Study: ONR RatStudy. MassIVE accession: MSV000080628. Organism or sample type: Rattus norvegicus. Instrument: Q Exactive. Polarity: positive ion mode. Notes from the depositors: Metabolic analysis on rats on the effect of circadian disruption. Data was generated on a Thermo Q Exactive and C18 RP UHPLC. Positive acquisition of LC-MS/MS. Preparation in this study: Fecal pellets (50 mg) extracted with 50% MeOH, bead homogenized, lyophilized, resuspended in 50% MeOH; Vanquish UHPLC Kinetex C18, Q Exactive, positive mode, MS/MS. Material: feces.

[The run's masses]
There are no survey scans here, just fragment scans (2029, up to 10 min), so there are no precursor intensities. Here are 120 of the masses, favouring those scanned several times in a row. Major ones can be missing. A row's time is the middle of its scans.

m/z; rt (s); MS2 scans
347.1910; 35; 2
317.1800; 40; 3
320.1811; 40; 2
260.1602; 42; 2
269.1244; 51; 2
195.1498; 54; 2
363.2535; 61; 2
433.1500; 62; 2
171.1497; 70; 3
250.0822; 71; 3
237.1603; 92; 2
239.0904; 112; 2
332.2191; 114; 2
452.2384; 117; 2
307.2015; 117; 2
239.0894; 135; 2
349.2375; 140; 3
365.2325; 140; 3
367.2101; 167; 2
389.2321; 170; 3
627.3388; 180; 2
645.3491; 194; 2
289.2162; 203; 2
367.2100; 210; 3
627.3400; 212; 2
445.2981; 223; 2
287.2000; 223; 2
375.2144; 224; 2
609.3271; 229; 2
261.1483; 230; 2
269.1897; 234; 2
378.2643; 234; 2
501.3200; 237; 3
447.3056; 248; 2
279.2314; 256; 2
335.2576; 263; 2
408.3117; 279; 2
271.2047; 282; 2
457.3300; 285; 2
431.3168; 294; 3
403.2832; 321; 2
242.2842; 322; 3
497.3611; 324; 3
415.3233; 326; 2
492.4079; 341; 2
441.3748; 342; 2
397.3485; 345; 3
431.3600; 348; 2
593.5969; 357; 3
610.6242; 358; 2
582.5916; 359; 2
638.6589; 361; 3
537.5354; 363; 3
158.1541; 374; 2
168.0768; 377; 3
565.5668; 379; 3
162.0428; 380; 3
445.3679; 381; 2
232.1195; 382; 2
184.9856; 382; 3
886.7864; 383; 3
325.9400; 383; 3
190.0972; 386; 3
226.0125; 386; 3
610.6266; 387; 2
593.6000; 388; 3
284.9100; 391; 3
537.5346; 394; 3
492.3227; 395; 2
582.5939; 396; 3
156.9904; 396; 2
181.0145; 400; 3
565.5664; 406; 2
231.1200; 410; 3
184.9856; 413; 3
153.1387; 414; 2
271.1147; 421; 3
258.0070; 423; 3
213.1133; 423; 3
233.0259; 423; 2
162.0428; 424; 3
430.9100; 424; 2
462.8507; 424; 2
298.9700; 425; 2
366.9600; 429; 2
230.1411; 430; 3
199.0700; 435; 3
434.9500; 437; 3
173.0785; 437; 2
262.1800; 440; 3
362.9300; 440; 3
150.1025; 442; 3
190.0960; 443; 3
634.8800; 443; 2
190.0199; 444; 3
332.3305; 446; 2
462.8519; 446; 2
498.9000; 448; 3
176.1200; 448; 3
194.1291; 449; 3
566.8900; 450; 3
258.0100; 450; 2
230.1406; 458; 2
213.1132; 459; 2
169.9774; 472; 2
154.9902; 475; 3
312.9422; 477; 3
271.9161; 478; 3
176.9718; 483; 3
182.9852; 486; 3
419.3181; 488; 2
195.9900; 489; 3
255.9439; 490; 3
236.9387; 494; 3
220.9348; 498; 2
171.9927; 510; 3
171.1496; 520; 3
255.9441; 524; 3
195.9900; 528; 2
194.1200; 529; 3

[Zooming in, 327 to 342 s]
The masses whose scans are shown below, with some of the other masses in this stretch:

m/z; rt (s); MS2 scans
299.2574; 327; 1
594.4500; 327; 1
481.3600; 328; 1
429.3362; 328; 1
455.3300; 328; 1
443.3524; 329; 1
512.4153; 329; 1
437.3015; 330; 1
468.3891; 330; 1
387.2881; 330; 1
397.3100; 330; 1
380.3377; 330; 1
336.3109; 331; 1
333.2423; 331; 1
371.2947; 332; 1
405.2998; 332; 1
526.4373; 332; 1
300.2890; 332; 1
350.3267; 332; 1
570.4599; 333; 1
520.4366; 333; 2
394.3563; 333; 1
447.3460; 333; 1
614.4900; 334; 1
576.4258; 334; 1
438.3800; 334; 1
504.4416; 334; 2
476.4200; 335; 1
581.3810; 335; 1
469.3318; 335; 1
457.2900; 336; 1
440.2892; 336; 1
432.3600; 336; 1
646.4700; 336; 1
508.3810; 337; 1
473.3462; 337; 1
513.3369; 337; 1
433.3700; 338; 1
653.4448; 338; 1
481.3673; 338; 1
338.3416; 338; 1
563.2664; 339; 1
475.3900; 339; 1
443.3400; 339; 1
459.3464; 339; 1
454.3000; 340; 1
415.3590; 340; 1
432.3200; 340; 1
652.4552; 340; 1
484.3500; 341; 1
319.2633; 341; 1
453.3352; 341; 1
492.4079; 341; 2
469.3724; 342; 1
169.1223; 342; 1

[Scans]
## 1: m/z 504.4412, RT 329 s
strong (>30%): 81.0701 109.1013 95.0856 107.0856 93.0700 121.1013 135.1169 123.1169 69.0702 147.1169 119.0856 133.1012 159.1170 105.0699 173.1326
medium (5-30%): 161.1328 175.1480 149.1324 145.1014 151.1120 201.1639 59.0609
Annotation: C32H58NO3+; most likely C32H54O3 as [M+NH4]+. No structure assigned.
Fragment ions:
  201.1639 C15H21+
  175.1480 C13H19+
  173.1326 C13H17+
  161.1328 C12H17+
  159.1170 C12H15+
  151.1120 C10H15O+
  149.1324 C11H17+
  147.1169 C11H15+
  145.1014 C11H13+
  135.1169 C10H15+
  133.1012 C10H13+
  123.1169 C9H15+
  121.1013 C9H13+
  119.0856 C9H11+
  109.1013 C8H13+
  107.0856 C8H11+
  105.0699 C8H9+
  95.0856 C7H11+
  93.0700 C7H9+
  81.0701 C6H9+
  69.0702 C5H9+

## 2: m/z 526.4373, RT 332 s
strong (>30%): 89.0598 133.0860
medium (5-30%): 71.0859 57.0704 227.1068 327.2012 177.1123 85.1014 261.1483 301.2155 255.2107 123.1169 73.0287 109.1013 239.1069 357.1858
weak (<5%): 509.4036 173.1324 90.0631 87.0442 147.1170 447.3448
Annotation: Low-mass fragments fit 123.1169 C9H15+, 109.1013 C8H13+, 89.0598 C4H9O2+, 85.1014 C6H13+, 73.0287 C3H5O2+, 71.0859 C5H11+, 57.0704 C4H9+. Possible markers: 89.0598 (polyethylene glycol unit). Formula: undetermined. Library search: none.

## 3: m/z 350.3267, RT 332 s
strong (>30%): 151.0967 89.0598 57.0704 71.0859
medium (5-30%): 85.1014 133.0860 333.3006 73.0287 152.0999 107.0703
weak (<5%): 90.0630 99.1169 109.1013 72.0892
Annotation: Tentatively 2-[2-(2-tridecoxyethoxy)ethoxy]ethanol, CCCCCCCCCCCCCOCCOCCOCCO or a related isomer (C19H40O4, [M+NH4]+). Likely class: Organooxygen compounds.
Fragment ions:
  333.3006 C19H41O4+ (loss of NH3)
  151.0967 C6H15O4+
  107.0703 C4H11O3+
  85.1014 C6H13+
  73.0287 C3H5O2+
  71.0859 C5H11+
  57.0704 C4H9+

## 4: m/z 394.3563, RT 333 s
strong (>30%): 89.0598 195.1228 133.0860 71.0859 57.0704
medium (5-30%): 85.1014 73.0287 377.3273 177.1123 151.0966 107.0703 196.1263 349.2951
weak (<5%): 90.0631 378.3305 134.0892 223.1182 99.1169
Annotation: C21H48NO5+; most likely C21H44O5 as [M+NH4]+. No structure assigned. Likely class: Organooxygen compounds.
Fragment ions:
  377.3273 C21H45O5+ (loss of NH3)
  349.2951 C19H41O5+ (loss of C2H7N)
  195.1228 C8H19O5+
  151.0966 C6H15O4+
  107.0703 C4H11O3+
  85.1014 C6H13+
  73.0287 C3H5O2+
  71.0859 C5H11+
  57.0704 C4H9+

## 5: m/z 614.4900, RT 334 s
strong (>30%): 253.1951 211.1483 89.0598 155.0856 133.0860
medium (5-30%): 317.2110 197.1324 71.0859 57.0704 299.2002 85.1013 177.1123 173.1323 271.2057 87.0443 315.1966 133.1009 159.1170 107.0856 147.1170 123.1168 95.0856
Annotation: Low-mass fragments fit 173.1323 C13H17+, 159.1170 C12H15+, 155.0856 C12H11+, 147.1170 C11H15+, 133.1009 C10H13+, 123.1168 C9H15+, 107.0856 C8H11+, 95.0856 C7H11+, 89.0598 C4H9O2+, 87.0443 C4H7O2+, 85.1013 C6H13+, 71.0859 C5H11+, 57.0704 C4H9+. Possible markers: 89.0598 (polyethylene glycol unit). Formula: undetermined. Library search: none.

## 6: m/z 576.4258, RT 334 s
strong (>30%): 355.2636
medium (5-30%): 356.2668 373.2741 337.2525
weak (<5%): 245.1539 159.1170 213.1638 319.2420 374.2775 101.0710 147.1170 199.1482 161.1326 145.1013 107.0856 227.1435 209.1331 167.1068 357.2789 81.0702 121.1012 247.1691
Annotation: Ion formula probably C34H58NO6+.
Fragment ions:
  373.2741 C24H37O3+
  355.2636 C24H35O2+
  245.1539 C16H21O2+
  213.1638 C16H21+
  159.1170 C12H15+

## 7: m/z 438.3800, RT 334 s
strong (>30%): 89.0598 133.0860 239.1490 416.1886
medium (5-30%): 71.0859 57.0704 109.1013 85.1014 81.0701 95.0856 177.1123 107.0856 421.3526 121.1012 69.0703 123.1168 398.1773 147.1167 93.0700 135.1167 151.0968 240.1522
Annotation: Ion formula probably C23H52NO6+.
Fragment ions:
  421.3526 C23H49O6+ (loss of NH3)
  239.1490 C10H23O6+
  151.0968 C6H15O4+
  147.1167 C11H15+
  135.1167 C10H15+
  123.1168 C9H15+
  121.1012 C9H13+
  109.1013 C8H13+
  107.0856 C8H11+
  95.0856 C7H11+
  93.0700 C7H9+
  85.1014 C6H13+
  81.0701 C6H9+
  71.0859 C5H11+
  69.0703 C5H9+
  57.0704 C4H9+
Chance of each structure for C23H48O6 [M+NH4]+:
  2-[2-[2-[2-(2-tridecoxyethoxy)ethoxy]ethoxy]ethoxy]ethanol, CCCCCCCCCCCCCOCCOCCOCCOCCOCCO, p=39%
  something else, p=61%

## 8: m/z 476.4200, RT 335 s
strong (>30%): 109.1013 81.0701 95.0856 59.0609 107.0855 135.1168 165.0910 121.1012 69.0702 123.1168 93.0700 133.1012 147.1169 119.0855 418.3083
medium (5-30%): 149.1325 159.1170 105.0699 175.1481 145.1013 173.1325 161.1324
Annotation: Low-mass fragments fit 173.1325 C13H17+, 161.1324 C12H17+, 159.1170 C12H15+, 149.1325 C11H17+, 147.1169 C11H15+, 145.1013 C11H13+, 135.1168 C10H15+, 133.1012 C10H13+, 123.1168 C9H15+, 121.1012 C9H13+, 119.0855 C9H11+, 109.1013 C8H13+, 107.0855 C8H11+, 105.0699 C8H9+, 95.0856 C7H11+, 93.0700 C7H9+, 81.0701 C6H9+, 69.0702 C5H9+, 59.0609 C2H7N2+. Formula: undetermined. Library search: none.

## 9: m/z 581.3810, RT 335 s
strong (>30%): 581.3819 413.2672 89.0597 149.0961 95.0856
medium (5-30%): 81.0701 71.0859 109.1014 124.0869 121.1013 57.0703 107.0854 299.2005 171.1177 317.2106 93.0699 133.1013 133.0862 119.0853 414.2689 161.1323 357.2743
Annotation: Low-mass fragments fit 171.1177 C13H15+, 161.1323 C12H17+, 133.1013 C10H13+, 121.1013 C9H13+, 119.0853 C9H11+, 109.1014 C8H13+, 107.0854 C8H11+, 95.0856 C7H11+, 93.0699 C7H9+, 89.0597 C4H9O2+, 81.0701 C6H9+, 71.0859 C5H11+, 57.0703 C4H9+. Possible markers: 89.0597 (polyethylene glycol unit). Formula: undetermined. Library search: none.

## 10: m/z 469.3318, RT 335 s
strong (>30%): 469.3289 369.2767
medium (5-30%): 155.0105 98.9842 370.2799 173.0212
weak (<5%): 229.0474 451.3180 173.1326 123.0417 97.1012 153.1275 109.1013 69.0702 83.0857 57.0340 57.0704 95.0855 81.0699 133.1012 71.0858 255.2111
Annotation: Low-mass fragments fit 173.1326 C13H17+, 109.1013 C8H13+, 97.1012 C7H13+, 69.0702 C5H9+. Formula: undetermined. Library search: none.

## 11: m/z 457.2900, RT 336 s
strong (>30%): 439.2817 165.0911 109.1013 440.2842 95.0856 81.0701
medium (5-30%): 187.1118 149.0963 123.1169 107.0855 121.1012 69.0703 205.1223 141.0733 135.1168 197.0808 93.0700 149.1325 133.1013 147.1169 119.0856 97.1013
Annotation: Neutral losses: H2O to 439.2817. Formula candidates: C23H41N2O7+, score 0.83. Top candidate: [M+H]+ of C23H40N2O7. Assuming C23H41N2O7+: assigned product ions: 439.2817 C23H39N2O6+, 205.1223 C13H17O2+, 197.0808 C10H13O4+, 187.1118 C13H15O+, 165.0911 C10H13O2+, 149.1325 C11H17+, 149.0963 C10H13O+, 147.1169 C11H15+, 135.1168 C10H15+, 133.1013 C10H13+, 123.1169 C9H15+, 121.1012 C9H13+, 119.0856 C9H11+, 109.1013 C8H13+, 107.0855 C8H11+, 97.1013 C7H13+, 95.0856 C7H11+, 93.0700 C7H9+, 81.0701 C6H9+, 69.0703 C5H9+. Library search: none.

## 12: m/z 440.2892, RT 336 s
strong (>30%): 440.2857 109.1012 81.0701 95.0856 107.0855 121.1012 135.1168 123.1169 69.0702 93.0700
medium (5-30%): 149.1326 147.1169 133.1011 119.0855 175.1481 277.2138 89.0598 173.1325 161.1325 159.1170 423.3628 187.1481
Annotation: Low-mass fragments fit 173.1325 C13H17+, 161.1325 C12H17+, 159.1170 C12H15+, 149.1326 C11H17+, 147.1169 C11H15+, 135.1168 C10H15+, 133.1011 C10H13+, 123.1169 C9H15+, 121.1012 C9H13+, 119.0855 C9H11+, 109.1012 C8H13+, 107.0855 C8H11+, 95.0856 C7H11+, 93.0700 C7H9+, 89.0598 C4H9O2+, 81.0701 C6H9+, 69.0702 C5H9+. Possible markers: 89.0598 (polyethylene glycol unit). Formula: undetermined. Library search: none.

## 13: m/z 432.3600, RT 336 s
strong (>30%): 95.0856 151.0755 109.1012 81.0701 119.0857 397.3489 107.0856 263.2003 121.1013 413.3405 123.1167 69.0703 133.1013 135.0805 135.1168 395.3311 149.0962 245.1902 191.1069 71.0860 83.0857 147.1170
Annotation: Low-mass fragments fit 147.1170 C11H15+, 135.1168 C10H15+, 133.1013 C10H13+, 123.1167 C9H15+, 121.1013 C9H13+, 119.0857 C9H11+, 109.1012 C8H13+, 107.0856 C8H11+, 95.0856 C7H11+, 83.0857 C6H11+, 81.0701 C6H9+, 71.0860 C5H11+, 69.0703 C5H9+. Formula: undetermined. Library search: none.

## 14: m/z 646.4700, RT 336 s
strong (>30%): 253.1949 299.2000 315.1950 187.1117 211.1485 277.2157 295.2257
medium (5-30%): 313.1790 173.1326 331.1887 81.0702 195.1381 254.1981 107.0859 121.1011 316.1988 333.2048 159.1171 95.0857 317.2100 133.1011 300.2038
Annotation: Low-mass fragments fit 173.1326 C13H17+, 159.1171 C12H15+, 133.1011 C10H13+, 121.1011 C9H13+, 107.0859 C8H11+, 95.0857 C7H11+, 81.0702 C6H9+. Formula candidates: C38H64NO7+, score 0.34. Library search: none.

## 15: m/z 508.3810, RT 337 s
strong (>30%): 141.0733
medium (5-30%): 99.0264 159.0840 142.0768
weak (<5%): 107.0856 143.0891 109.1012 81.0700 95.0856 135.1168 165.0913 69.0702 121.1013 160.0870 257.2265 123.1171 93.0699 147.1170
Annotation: Formula candidates: C30H54NO3S+, score 0.33. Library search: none.

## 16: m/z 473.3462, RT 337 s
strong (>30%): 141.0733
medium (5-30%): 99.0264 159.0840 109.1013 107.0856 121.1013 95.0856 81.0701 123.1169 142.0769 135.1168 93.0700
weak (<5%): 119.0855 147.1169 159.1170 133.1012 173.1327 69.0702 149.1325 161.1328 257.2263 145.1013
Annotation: Low-mass fragments fit 135.1168 C10H15+, 123.1169 C9H15+, 121.1013 C9H13+, 109.1013 C8H13+, 107.0856 C8H11+, 95.0856 C7H11+, 93.0700 C7H9+, 81.0701 C6H9+. Formula: undetermined. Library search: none.

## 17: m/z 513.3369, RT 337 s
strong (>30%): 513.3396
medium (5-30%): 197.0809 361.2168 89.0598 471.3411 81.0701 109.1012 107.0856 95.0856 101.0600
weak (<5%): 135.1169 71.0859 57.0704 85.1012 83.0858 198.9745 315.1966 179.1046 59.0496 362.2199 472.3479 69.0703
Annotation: Low-mass fragments fit 135.1169 C10H15+, 109.1012 C8H13+, 107.0856 C8H11+, 95.0856 C7H11+, 89.0598 C4H9O2+, 85.1012 C6H13+, 83.0858 C6H11+, 81.0701 C6H9+, 71.0859 C5H11+, 69.0703 C5H9+, 59.0496 C3H7O+, 57.0704 C4H9+. Possible markers: 89.0598 (polyethylene glycol unit). Formula: undetermined. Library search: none.

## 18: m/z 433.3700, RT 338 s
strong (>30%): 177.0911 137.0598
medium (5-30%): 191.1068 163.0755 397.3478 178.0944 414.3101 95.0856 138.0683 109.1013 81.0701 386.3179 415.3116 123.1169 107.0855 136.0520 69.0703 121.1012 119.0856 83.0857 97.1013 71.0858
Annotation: Ion formula probably C28H49O3+. This scan alone may not settle the call.
Fragment ions:
  397.3478 C28H45O+ (loss of 2 H2O)
  191.1068 C12H15O2+
  177.0911 C11H13O2+
  163.0755 C10H11O2+
  138.0683 C8H10O2+•
  137.0598 C8H9O2+
  123.1169 C9H15+
  121.1012 C9H13+
  119.0856 C9H11+
  109.1013 C8H13+
  107.0855 C8H11+
  97.1013 C7H13+
  95.0856 C7H11+
  83.0857 C6H11+
  81.0701 C6H9+
  71.0858 C5H11+
  69.0703 C5H9+

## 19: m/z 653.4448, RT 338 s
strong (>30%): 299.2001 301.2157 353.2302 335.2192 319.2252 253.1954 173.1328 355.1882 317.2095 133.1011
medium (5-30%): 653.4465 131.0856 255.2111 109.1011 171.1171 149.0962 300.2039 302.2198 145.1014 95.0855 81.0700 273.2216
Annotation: Low-mass fragments fit 173.1328 C13H17+, 171.1171 C13H15+, 145.1014 C11H13+, 133.1011 C10H13+, 131.0856 C10H11+, 109.1011 C8H13+, 95.0855 C7H11+, 81.0700 C6H9+. Formula: undetermined. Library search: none.

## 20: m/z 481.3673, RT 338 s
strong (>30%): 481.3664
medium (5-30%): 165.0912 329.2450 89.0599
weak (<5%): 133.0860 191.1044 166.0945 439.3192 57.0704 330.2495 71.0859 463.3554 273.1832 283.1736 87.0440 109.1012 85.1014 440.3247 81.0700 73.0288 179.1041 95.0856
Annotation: C30H50NaO3+; most likely C30H50O3 as [M+Na]+. No structure assigned.
Fragment ions:
  481.3664 C30H50NaO3+ precursor
  463.3554 C30H48NaO2+ (loss of H2O)
  439.3192 C27H44NaO3+ (loss of C3H6)
  329.2450 C20H34NaO2+
  191.1044 C10H16NaO2+
  179.1041 C9H16NaO2+
  165.0912 C10H13O2+
  109.1012 C8H13+
  95.0856 C7H11+
  87.0440 C4H7O2+
  85.1014 C6H13+
  81.0700 C6H9+
  73.0288 C3H5O2+
  71.0859 C5H11+
  57.0704 C4H9+

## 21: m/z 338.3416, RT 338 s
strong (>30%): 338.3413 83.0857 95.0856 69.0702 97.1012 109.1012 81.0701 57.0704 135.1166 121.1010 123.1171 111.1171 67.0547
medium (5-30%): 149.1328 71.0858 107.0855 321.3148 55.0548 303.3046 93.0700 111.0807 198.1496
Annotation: C22H44NO+; most likely C22H43NO as [M+H]+. No structure assigned. Likely class: Fatty Acyls.
Fragment ions:
  338.3413 C22H44NO+ precursor
  321.3148 C22H41O+ (loss of NH3)
  303.3046 C22H39+ (loss of H2O + NH3)
  149.1328 C11H17+
  135.1166 C10H15+
  123.1171 C9H15+
  121.1010 C9H13+
  111.1171 C8H15+
  111.0807 C7H11O+
  109.1012 C8H13+
  107.0855 C8H11+
  97.1012 C7H13+
  95.0856 C7H11+
  93.0700 C7H9+
  83.0857 C6H11+
  81.0701 C6H9+
  71.0858 C5H11+
  69.0702 C5H9+
  67.0547 C5H7+
  57.0704 C4H9+
  55.0548 C4H7+

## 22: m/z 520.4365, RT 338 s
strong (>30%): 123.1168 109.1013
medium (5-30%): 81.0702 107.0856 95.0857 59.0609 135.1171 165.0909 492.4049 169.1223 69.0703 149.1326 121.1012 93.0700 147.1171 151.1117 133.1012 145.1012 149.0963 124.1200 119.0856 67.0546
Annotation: C32H58NO4+; most likely C32H54O4 as [M+NH4]+. No structure assigned.
Fragment ions:
  492.4049 C30H54NO4+ (loss of C2H4)
  169.1223 C10H17O2+
  165.0909 C10H13O2+
  151.1117 C10H15O+
  149.1326 C11H17+
  149.0963 C10H13O+
  147.1171 C11H15+
  145.1012 C11H13+
  135.1171 C10H15+
  133.1012 C10H13+
  123.1168 C9H15+
  121.1012 C9H13+
  119.0856 C9H11+
  109.1013 C8H13+
  107.0856 C8H11+
  95.0857 C7H11+
  93.0700 C7H9+
  81.0702 C6H9+
  69.0703 C5H9+
  67.0546 C5H7+

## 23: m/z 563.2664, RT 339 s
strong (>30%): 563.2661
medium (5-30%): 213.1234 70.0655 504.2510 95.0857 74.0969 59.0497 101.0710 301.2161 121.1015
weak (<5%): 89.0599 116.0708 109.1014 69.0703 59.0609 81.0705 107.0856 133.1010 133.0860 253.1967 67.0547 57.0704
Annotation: Low-mass fragments fit 133.1010 C10H13+, 121.1015 C9H13+, 116.0708 C5H10NO2+, 109.1014 C8H13+, 107.0856 C8H11+, 101.0710 C4H9N2O+, 95.0857 C7H11+, 89.0599 C4H9O2+, 81.0705 C6H9+, 74.0969 C4H12N+, 70.0655 C4H8N+, 69.0703 C5H9+, 67.0547 C5H7+, 59.0609 C2H7N2+, 59.0497 C3H7O+, 57.0704 C4H9+. Possible markers: 89.0599 (polyethylene glycol unit), 70.0655 (proline immonium). Formula: undetermined. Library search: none.

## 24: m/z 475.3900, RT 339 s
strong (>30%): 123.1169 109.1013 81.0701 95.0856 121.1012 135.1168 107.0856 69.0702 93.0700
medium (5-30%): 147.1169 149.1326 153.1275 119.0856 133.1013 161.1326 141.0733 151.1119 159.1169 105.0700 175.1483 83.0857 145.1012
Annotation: Low-mass fragments fit 161.1326 C12H17+, 159.1169 C12H15+, 149.1326 C11H17+, 147.1169 C11H15+, 145.1012 C11H13+, 135.1168 C10H15+, 133.1013 C10H13+, 123.1169 C9H15+, 121.1012 C9H13+, 119.0856 C9H11+, 109.1013 C8H13+, 107.0856 C8H11+, 105.0700 C8H9+, 95.0856 C7H11+, 93.0700 C7H9+, 83.0857 C6H11+, 81.0701 C6H9+, 69.0702 C5H9+. Formula candidates: C34H51O+, score 0.12; C27H56O4P+, score 0.10. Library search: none.

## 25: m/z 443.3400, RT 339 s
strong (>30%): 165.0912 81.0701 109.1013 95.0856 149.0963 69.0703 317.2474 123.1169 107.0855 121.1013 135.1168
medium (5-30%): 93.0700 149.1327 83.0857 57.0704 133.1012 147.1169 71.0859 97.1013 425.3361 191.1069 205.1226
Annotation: Low-mass fragments fit 149.1327 C11H17+, 147.1169 C11H15+, 135.1168 C10H15+, 133.1012 C10H13+, 123.1169 C9H15+, 121.1013 C9H13+, 109.1013 C8H13+, 107.0855 C8H11+, 97.1013 C7H13+, 95.0856 C7H11+, 93.0700 C7H9+, 83.0857 C6H11+, 81.0701 C6H9+, 71.0859 C5H11+, 69.0703 C5H9+, 57.0704 C4H9+. Formula: undetermined. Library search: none.

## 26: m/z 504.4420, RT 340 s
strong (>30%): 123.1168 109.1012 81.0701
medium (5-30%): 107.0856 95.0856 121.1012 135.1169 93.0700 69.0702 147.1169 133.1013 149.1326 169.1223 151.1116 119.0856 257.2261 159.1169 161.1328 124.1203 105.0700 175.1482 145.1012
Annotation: C32H58NO3+; most likely C32H54O3 as [M+NH4]+. No structure assigned.
Fragment ions:
  257.2261 C19H29+
  175.1482 C13H19+
  169.1223 C10H17O2+
  161.1328 C12H17+
  159.1169 C12H15+
  151.1116 C10H15O+
  149.1326 C11H17+
  147.1169 C11H15+
  145.1012 C11H13+
  135.1169 C10H15+
  133.1013 C10H13+
  123.1168 C9H15+
  121.1012 C9H13+
  119.0856 C9H11+
  109.1012 C8H13+
  107.0856 C8H11+
  105.0700 C8H9+
  95.0856 C7H11+
  93.0700 C7H9+
  81.0701 C6H9+
  69.0702 C5H9+

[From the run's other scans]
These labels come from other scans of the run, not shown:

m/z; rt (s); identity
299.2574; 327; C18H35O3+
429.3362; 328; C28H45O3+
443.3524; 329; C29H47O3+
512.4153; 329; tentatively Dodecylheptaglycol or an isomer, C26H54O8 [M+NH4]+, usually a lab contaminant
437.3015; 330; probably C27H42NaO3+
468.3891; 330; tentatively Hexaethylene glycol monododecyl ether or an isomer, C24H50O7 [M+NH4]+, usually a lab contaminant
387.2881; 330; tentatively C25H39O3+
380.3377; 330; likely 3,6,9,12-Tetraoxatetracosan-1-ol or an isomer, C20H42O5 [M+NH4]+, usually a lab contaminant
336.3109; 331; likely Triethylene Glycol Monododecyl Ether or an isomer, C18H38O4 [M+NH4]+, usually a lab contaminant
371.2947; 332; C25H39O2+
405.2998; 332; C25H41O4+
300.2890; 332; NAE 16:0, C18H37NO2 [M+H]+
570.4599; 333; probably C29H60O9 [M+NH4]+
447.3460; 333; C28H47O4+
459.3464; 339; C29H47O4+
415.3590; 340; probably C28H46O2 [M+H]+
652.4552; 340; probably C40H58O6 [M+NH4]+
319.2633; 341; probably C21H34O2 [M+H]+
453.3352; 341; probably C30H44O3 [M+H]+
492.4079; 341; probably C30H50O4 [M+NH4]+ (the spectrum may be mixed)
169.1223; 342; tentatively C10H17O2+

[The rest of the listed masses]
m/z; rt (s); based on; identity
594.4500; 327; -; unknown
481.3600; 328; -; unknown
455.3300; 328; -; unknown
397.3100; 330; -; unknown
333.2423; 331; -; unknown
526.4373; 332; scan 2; unknown
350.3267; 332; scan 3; tentatively 2-[2-(2-tridecoxyethoxy)ethoxy]ethanol or an isomer, C19H40O4 [M+NH4]+, usually a lab contaminant
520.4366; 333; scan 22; probably C32H54O4 [M+NH4]+
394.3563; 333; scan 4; probably C21H44O5 [M+NH4]+
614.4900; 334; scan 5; unknown
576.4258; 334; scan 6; tentatively C34H58NO6+
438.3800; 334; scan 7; tentatively C23H52NO6+
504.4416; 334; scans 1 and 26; probably C32H54O3 [M+NH4]+
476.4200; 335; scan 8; unknown
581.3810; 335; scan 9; unknown
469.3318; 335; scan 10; unknown
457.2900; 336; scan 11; unknown
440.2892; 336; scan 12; unknown
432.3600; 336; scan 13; unknown
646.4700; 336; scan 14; unknown
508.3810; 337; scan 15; unknown
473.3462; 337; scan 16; unknown
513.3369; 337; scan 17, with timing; probably [M+K]+ of the molecule that gives 492.4079 (C30H50O4)
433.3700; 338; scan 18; tentatively C28H49O3+
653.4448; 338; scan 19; unknown
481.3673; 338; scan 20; probably C30H50O3 [M+Na]+
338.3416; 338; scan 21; probably C22H43NO [M+H]+
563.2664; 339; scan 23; unknown
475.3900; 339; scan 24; unknown
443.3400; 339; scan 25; unknown
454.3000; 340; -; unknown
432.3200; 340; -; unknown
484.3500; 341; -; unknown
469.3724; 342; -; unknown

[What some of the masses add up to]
- At 341 s, 2 masses probably come from one molecule, C30H50O4: 492.4079 [M+NH4]+ and 513.3369 [M+K]+.